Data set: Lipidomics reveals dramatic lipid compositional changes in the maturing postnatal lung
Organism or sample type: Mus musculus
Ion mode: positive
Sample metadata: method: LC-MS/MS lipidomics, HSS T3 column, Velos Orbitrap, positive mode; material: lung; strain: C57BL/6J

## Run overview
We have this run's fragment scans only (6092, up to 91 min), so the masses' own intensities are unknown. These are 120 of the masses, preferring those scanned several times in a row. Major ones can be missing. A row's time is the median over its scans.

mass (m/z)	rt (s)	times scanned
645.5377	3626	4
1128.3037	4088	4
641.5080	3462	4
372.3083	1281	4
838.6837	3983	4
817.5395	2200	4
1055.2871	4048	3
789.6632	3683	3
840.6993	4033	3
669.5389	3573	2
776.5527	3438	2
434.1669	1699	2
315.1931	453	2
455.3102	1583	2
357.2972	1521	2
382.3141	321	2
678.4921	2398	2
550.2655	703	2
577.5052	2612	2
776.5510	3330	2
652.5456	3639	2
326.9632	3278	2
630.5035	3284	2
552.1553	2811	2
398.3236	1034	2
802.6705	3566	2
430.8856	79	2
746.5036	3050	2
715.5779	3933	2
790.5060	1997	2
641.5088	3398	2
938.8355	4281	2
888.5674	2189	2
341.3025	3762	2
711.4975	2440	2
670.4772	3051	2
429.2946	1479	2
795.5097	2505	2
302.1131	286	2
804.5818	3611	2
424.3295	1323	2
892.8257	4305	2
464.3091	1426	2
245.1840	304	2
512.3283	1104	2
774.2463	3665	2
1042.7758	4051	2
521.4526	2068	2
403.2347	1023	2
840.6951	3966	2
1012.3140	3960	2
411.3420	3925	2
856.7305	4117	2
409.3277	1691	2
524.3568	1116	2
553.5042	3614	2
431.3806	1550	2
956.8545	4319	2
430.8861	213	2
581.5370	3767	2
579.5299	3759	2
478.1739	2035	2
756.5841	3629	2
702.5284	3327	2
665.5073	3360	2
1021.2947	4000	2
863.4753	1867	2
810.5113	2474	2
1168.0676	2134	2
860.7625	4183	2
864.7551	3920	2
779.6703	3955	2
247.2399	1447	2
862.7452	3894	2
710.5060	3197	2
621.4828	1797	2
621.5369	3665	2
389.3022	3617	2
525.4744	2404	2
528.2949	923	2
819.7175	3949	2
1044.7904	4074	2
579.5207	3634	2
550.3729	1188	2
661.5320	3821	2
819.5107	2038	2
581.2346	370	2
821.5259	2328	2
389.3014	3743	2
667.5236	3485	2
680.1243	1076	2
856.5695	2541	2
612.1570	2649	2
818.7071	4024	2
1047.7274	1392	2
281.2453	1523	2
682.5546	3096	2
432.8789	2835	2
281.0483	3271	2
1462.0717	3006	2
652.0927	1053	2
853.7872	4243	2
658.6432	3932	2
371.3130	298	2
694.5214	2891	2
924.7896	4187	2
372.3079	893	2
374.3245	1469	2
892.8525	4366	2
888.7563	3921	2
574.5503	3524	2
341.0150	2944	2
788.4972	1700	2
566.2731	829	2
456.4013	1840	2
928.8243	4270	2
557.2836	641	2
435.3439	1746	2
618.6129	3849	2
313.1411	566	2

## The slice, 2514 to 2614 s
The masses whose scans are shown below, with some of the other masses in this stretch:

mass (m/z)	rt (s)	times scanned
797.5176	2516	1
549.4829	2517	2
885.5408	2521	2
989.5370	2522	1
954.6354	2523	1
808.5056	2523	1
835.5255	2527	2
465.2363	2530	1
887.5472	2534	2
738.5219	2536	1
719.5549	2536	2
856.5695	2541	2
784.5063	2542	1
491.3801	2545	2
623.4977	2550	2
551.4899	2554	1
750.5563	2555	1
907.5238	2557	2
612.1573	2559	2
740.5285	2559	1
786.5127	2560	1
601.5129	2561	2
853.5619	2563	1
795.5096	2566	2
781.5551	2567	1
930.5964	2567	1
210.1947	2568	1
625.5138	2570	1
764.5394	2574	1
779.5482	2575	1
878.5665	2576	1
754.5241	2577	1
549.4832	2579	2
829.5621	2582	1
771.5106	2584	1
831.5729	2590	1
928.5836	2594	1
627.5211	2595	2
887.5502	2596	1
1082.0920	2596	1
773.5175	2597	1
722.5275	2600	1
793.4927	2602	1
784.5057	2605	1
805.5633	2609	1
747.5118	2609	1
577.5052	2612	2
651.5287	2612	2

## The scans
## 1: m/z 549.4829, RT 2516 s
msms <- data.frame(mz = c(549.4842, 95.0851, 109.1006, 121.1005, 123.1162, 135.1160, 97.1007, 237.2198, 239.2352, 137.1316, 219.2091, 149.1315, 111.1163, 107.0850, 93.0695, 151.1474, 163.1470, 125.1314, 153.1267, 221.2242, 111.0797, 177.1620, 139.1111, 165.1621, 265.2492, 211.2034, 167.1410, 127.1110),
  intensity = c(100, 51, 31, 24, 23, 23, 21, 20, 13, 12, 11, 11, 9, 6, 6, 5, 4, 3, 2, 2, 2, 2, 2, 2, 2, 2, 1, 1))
The ion is C35H65O4+. Class: Glycerolipids.
Fragment ions:
- 93.0695 C7H9+
- 95.0851 C7H11+
- 97.1007 C7H13+
- 107.0850 C8H11+
- 109.1006 C8H13+
- 111.0797 C7H11O+
- 111.1163 C8H15+
- 121.1005 C9H13+
- 123.1162 C9H15+
- 125.1314 C9H17+
- 135.1160 C10H15+
- 137.1316 C10H17+
- 149.1315 C11H17+
- 151.1474 C11H19+
- 153.1267 C10H17O+
- 163.1470 C12H19+
- 177.1620 C13H21+
- 219.2091 C16H27+
- 221.2242 C16H29+
- 237.2198 C16H29O+
- 239.2352 C16H31O+
- 549.4842 precursor

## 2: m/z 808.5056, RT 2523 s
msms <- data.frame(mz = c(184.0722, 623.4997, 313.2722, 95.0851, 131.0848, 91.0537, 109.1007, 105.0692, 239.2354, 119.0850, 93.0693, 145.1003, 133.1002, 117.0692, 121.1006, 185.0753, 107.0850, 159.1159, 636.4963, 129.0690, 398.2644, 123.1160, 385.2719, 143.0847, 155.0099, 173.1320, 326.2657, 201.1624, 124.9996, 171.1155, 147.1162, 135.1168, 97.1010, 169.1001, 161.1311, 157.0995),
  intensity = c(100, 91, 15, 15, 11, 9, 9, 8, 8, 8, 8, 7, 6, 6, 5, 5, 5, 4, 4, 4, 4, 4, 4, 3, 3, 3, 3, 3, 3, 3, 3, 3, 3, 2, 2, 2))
Level 3: PS 38:6 | C44H74NO10P | [M+H]+.
Fragment ions:
- 91.0537 C7H7+
- 93.0693 C7H9+
- 95.0851 C7H11+
- 105.0692 C8H9+
- 107.0850 C8H11+
- 109.1007 C8H13+
- 117.0692 C9H9+
- 119.0850 C9H11+
- 121.1006 C9H13+
- 123.1160 C9H15+
- 129.0690 C10H9+
- 131.0848 C10H11+
- 133.1002 C10H13+
- 145.1003 C11H13+
- 159.1159 C12H15+
- 239.2354 C16H31O+
- 313.2722 C19H37O3+
- 398.2644 C18H41NO6P+
- 636.4963 C41H66NO4+ (loss of C3H9O6P)

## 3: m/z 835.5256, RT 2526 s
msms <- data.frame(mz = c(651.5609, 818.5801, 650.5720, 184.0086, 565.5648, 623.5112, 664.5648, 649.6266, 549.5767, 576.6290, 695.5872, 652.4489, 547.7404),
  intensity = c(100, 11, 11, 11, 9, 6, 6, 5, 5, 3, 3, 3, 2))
Tentative composition C48H76NaO10+. This scan alone may not settle the call. Much of the strong signal is not assigned to this ion.

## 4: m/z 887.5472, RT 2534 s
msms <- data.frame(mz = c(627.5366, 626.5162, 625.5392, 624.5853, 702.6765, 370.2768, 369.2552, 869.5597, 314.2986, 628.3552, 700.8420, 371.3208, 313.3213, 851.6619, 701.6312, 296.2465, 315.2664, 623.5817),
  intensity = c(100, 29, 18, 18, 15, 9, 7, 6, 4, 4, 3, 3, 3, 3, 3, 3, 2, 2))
Tentative composition C47H82O13P+. What was isolated is the M+2 isotope of that ion.

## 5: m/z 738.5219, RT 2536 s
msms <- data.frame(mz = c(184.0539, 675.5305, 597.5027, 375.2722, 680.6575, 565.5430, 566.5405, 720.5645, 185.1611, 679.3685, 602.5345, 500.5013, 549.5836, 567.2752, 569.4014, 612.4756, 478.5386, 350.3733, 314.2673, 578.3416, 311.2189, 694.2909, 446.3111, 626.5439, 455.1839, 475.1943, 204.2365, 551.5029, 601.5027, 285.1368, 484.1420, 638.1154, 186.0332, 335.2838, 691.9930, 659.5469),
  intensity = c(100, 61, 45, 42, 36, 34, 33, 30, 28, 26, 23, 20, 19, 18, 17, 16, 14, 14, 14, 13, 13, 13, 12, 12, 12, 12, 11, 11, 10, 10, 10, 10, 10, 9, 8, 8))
Tentative composition C38H77NO10P+.

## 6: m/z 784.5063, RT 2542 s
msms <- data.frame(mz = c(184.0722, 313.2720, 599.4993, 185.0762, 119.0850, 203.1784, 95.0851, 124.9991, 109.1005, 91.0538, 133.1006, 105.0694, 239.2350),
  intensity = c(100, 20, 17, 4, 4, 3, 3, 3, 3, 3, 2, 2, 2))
Likely formula C42H74NO10P ([M+H]+, ion C42H75NO10P+).
Fragment ions:
- 184.0722 C5H15NO4P+
- 313.2720 C19H37O3+
- 599.4993 C39H67O4+ (loss of C3H8NO6P)

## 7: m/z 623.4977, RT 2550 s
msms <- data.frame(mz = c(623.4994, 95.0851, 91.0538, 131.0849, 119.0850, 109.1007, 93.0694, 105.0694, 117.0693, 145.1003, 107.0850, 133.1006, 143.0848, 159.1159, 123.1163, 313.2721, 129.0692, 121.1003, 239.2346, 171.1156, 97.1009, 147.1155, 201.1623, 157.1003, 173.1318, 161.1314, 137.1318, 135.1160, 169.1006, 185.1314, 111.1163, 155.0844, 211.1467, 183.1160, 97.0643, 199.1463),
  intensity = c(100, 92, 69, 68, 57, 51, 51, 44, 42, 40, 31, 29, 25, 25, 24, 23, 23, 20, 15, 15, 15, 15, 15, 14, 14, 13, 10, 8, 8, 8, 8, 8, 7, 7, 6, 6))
Likely formula C41H68O5 ([M+H-H2O]+, ion C41H67O4+). Class: Glycerolipids.
Fragment ions:
- 91.0538 C7H7+
- 93.0694 C7H9+
- 95.0851 C7H11+
- 97.0643 C6H9O+
- 97.1009 C7H13+
- 105.0694 C8H9+
- 107.0850 C8H11+
- 109.1007 C8H13+
- 111.1163 C8H15+
- 117.0693 C9H9+
- 119.0850 C9H11+
- 121.1003 C9H13+
- 123.1163 C9H15+
- 129.0692 C10H9+
- 131.0849 C10H11+
- 133.1006 C10H13+
- 135.1160 C10H15+
- 137.1318 C10H17+
- 143.0848 C11H11+
- 145.1003 C11H13+
- 147.1155 C11H15+
- 155.0844 C12H11+
- 157.1003 C12H13+
- 159.1159 C12H15+
- 161.1314 C12H17+
- 169.1006 C13H13+
- 171.1156 C13H15+
- 173.1318 C13H17+
- 183.1160 C14H15+
- 185.1314 C14H17+
- 199.1463 C15H19+
- 201.1623 C15H21+
- 211.1467 C16H19+
- 239.2346 C16H31O+
- 313.2721 C19H37O3+
- 623.4994 precursor

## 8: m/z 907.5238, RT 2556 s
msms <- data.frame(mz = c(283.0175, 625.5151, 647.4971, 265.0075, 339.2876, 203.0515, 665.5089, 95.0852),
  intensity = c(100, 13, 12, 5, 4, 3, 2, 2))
Likely formula C47H81O13P ([M+Na]+, ion C47H81NaO13P+). Class: Glycerophospholipids.
Fragment ions:
- 265.0075 C6H11NaO8P+
- 283.0175 C6H13NaO9P+
- 339.2876 C21H39O3+

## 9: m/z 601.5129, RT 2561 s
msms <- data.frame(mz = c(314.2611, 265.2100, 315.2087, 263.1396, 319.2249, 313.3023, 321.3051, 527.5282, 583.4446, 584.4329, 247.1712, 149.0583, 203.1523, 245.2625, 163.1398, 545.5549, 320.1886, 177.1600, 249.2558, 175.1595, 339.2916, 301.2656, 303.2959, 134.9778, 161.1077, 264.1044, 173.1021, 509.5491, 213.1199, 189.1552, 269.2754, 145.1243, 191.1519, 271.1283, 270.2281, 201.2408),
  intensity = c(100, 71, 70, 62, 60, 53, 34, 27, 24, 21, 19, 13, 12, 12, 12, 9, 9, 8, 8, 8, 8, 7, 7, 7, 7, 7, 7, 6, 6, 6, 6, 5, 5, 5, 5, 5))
Tentative composition C39H69O4+. This scan alone may not settle the call.

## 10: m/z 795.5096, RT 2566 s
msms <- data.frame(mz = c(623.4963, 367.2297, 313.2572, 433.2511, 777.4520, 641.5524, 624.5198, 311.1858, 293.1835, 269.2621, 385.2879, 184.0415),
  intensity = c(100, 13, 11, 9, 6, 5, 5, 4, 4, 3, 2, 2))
The ion is C44H76O10P+. This scan alone may not settle the call.

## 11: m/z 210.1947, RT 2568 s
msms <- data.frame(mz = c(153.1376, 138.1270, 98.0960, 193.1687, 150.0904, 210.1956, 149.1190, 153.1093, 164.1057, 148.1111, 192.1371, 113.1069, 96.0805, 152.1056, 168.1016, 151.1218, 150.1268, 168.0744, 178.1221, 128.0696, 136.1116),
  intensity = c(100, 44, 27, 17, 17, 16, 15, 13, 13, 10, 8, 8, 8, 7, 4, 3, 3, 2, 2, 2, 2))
Likely formula C12H23N3 ([M+H]+, ion C12H24N3+).
Fragment ions:
- 96.0805 C6H10N+ (loss of C6H14N2)
- 98.0960 C6H12N+ (loss of C6H12N2)
- 113.1069 C6H13N2+ (loss of C6H11N)
- 138.1270 C9H16N+ (loss of C3H8N2)
- 149.1190 C10H15N+•
- 153.1376 C9H17N2+ (loss of C3H7N)
- 193.1687 C12H21N2+ (loss of NH3)
- 210.1956 precursor

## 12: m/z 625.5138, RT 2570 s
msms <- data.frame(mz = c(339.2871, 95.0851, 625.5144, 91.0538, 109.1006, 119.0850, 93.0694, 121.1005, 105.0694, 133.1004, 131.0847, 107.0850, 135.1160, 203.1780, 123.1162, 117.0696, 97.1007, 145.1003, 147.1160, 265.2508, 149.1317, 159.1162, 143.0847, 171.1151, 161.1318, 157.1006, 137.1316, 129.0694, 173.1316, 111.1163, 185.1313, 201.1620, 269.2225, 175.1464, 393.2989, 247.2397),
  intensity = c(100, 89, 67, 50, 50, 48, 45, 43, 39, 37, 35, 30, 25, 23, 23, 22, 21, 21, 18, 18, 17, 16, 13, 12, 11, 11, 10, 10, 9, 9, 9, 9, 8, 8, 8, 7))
The ion is C41H69O4+.
Fragment ions:
- 91.0538 C7H7+
- 93.0694 C7H9+
- 95.0851 C7H11+
- 97.1007 C7H13+
- 105.0694 C8H9+
- 107.0850 C8H11+
- 109.1006 C8H13+
- 111.1163 C8H15+
- 117.0696 C9H9+
- 119.0850 C9H11+
- 121.1005 C9H13+
- 123.1162 C9H15+
- 129.0694 C10H9+
- 131.0847 C10H11+
- 133.1004 C10H13+
- 135.1160 C10H15+
- 137.1316 C10H17+
- 143.0847 C11H11+
- 145.1003 C11H13+
- 147.1160 C11H15+
- 149.1317 C11H17+
- 157.1006 C12H13+
- 159.1162 C12H15+
- 161.1318 C12H17+
- 171.1151 C13H15+
- 173.1316 C13H17+
- 175.1464 C13H19+
- 185.1313 C14H17+
- 201.1620 C15H21+
- 203.1780 C15H23+
- 247.2397 C18H31+
- 265.2508 C18H33O+
- 339.2871 C21H39O3+
- 393.2989 C24H41O4+
- 625.5144 precursor

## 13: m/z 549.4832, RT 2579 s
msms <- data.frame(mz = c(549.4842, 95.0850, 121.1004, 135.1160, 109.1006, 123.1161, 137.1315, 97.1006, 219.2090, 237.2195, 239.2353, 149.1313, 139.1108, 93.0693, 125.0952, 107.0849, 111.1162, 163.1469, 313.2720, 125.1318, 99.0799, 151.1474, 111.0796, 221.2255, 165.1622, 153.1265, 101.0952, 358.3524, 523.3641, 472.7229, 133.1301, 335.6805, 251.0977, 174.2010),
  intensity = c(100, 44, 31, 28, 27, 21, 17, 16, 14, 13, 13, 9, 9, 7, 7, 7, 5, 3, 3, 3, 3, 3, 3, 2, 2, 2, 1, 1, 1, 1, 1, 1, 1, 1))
The ion is C35H65O4+.
Fragment ions:
- 93.0693 C7H9+
- 95.0850 C7H11+
- 97.1006 C7H13+
- 99.0799 C6H11O+
- 107.0849 C8H11+
- 109.1006 C8H13+
- 111.0796 C7H11O+
- 111.1162 C8H15+
- 121.1004 C9H13+
- 123.1161 C9H15+
- 125.0952 C8H13O+
- 125.1318 C9H17+
- 135.1160 C10H15+
- 137.1315 C10H17+
- 139.1108 C9H15O+
- 149.1313 C11H17+
- 151.1474 C11H19+
- 163.1469 C12H19+
- 165.1622 C12H21+
- 219.2090 C16H27+
- 221.2255 C16H29+
- 237.2195 C16H29O+
- 239.2353 C16H31O+
- 313.2720 C19H37O3+
- 549.4842 precursor

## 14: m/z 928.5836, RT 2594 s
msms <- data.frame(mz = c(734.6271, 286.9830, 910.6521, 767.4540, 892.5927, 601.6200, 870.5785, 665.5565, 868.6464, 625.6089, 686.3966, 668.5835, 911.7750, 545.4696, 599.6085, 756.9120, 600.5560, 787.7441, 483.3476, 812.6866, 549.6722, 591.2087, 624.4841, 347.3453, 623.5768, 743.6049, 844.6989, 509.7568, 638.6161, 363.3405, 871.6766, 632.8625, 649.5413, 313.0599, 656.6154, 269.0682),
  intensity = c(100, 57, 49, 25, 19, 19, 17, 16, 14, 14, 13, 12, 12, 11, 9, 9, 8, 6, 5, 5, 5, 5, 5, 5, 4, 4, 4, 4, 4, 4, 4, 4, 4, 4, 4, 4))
Tentative composition C49H87NO13P+.

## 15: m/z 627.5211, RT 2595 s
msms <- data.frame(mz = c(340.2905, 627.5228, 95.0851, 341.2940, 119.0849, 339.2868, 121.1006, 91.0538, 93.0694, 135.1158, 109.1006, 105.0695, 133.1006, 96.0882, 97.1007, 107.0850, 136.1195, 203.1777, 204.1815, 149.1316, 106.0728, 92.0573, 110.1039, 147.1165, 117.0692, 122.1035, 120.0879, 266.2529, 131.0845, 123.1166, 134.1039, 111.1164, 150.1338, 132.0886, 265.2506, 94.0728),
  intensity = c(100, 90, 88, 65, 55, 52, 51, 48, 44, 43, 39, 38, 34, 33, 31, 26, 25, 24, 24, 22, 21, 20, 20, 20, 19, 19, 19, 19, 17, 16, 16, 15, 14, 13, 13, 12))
By mass alone: 149.1316 C11H17+, 147.1165 C11H15+, 135.1158 C10H15+, 133.1006 C10H13+, 131.0845 C10H11+, 123.1166 C9H15+, 121.1006 C9H13+, 119.0849 C9H11+, 117.0692 C9H9+, 111.1164 C8H15+, 109.1006 C8H13+, 107.0850 C8H11+, 105.0695 C8H9+, 97.1007 C7H13+, 95.0851 C7H11+, 93.0694 C7H9+, 91.0538 C7H7+.

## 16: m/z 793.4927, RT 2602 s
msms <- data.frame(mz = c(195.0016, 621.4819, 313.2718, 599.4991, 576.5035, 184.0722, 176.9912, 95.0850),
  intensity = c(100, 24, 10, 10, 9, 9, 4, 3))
Likely formula C42H75O10P ([M+Na]+, ion C42H75NaO10P+).
Fragment ions:
- 195.0016 C3H9NaO6P+
- 313.2718 C19H37O3+

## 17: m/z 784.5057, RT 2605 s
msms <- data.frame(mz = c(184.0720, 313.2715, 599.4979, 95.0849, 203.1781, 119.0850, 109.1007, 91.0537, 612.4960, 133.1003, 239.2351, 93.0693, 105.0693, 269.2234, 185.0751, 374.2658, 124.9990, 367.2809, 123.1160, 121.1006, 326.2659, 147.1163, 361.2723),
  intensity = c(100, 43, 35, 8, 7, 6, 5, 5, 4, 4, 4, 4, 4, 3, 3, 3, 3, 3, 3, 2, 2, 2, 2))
Lipid: PS 36:4 (C42H74NO10P, [M+H]+).
Fragment ions:
- 91.0537 C7H7+
- 95.0849 C7H11+
- 109.1007 C8H13+
- 119.0850 C9H11+
- 133.1003 C10H13+
- 203.1781 C15H23+
- 239.2351 C16H31O+
- 313.2715 C19H37O3+
- 599.4979 C39H67O4+ (loss of C3H8NO6P)
- 612.4960 C39H66NO4+ (loss of C3H9O6P)

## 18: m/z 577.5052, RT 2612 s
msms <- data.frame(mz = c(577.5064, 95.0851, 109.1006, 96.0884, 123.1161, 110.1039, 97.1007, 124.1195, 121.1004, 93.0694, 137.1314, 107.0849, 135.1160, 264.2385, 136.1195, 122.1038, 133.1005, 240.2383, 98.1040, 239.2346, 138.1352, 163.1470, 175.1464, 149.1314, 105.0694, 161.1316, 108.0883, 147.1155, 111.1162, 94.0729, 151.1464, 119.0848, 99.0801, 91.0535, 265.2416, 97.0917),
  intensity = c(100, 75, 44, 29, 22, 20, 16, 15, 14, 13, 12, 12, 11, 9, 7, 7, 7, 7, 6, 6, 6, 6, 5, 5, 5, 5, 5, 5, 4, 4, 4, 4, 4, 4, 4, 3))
By mass alone: 163.1470 C12H19+, 161.1316 C12H17+, 149.1314 C11H17+, 147.1155 C11H15+, 137.1314 C10H17+, 135.1160 C10H15+, 133.1005 C10H13+, 123.1161 C9H15+, 121.1004 C9H13+, 119.0848 C9H11+, 111.1162 C8H15+, 109.1006 C8H13+, 107.0849 C8H11+, 105.0694 C8H9+, 97.1007 C7H13+, 95.0851 C7H11+, 93.0694 C7H9+.

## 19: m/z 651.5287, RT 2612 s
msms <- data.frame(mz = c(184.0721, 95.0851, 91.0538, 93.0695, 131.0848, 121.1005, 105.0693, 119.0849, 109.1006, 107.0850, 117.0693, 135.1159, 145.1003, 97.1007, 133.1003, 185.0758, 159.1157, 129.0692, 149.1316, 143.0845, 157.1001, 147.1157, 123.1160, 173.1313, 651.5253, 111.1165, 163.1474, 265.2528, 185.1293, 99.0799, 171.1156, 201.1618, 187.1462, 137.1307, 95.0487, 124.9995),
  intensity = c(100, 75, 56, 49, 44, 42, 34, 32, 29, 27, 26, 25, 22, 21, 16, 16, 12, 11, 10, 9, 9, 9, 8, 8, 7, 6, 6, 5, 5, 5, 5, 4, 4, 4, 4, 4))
Level 4: C43H71O4+.
Fragment ions:
- 91.0538 C7H7+
- 93.0695 C7H9+
- 95.0851 C7H11+
- 97.1007 C7H13+
- 99.0799 C6H11O+
- 105.0693 C8H9+
- 107.0850 C8H11+
- 109.1006 C8H13+
- 111.1165 C8H15+
- 117.0693 C9H9+
- 119.0849 C9H11+
- 121.1005 C9H13+
- 123.1160 C9H15+
- 129.0692 C10H9+
- 131.0848 C10H11+
- 133.1003 C10H13+
- 135.1159 C10H15+
- 143.0845 C11H11+
- 145.1003 C11H13+
- 147.1157 C11H15+
- 149.1316 C11H17+
- 157.1001 C12H13+
- 159.1157 C12H15+
- 163.1474 C12H19+
- 171.1156 C13H15+
- 173.1313 C13H17+
- 187.1462 C14H19+
- 201.1618 C15H21+
- 651.5253 precursor

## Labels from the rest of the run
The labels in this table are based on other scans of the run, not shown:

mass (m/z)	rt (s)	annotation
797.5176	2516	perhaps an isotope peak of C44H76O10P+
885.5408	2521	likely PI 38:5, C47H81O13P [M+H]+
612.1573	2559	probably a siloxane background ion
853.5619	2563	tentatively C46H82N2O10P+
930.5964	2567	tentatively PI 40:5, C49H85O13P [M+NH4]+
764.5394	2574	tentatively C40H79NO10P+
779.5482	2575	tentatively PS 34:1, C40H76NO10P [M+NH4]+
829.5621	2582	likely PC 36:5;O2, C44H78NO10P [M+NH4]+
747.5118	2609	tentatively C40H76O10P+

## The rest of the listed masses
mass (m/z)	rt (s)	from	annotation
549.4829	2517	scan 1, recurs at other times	C35H65O4+ (perhaps background, or a peak's tail)
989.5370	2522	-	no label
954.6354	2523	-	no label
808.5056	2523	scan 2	PS 38:6, C44H74NO10P [M+H]+
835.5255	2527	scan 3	tentatively C48H76NaO10+ (the spectrum may be mixed)
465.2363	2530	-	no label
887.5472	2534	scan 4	perhaps an isotope peak of C47H82O13P+
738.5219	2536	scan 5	tentatively C38H77NO10P+
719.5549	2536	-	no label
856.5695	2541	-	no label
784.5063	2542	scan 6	probably C42H74NO10P [M+H]+
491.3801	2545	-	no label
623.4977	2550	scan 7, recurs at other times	probably C41H68O5 [M+H-H2O]+ (perhaps background, or a peak's tail)
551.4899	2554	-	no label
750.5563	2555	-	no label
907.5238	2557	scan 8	probably C47H81O13P [M+Na]+
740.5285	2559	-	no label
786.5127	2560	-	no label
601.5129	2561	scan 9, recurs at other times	tentatively C39H69O4+ (perhaps background, or a peak's tail)
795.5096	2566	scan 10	probably C44H76O10P+
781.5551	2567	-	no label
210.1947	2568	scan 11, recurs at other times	probably C12H23N3 [M+H]+ (perhaps background, or a peak's tail)
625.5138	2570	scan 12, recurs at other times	C41H69O4+ (perhaps background, or a peak's tail)
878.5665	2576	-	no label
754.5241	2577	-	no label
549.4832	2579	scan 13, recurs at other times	C35H65O4+ (perhaps background, or a peak's tail)
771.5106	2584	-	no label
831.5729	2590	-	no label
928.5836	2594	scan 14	tentatively C49H87NO13P+
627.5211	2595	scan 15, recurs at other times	no label (perhaps background, or a peak's tail)
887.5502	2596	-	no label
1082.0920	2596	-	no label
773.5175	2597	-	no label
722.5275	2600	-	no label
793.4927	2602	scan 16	probably C42H75O10P [M+Na]+
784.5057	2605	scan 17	PS 36:4, C42H74NO10P [M+H]+
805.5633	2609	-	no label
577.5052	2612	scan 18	no label
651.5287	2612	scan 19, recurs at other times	C43H71O4+ (perhaps background, or a peak's tail)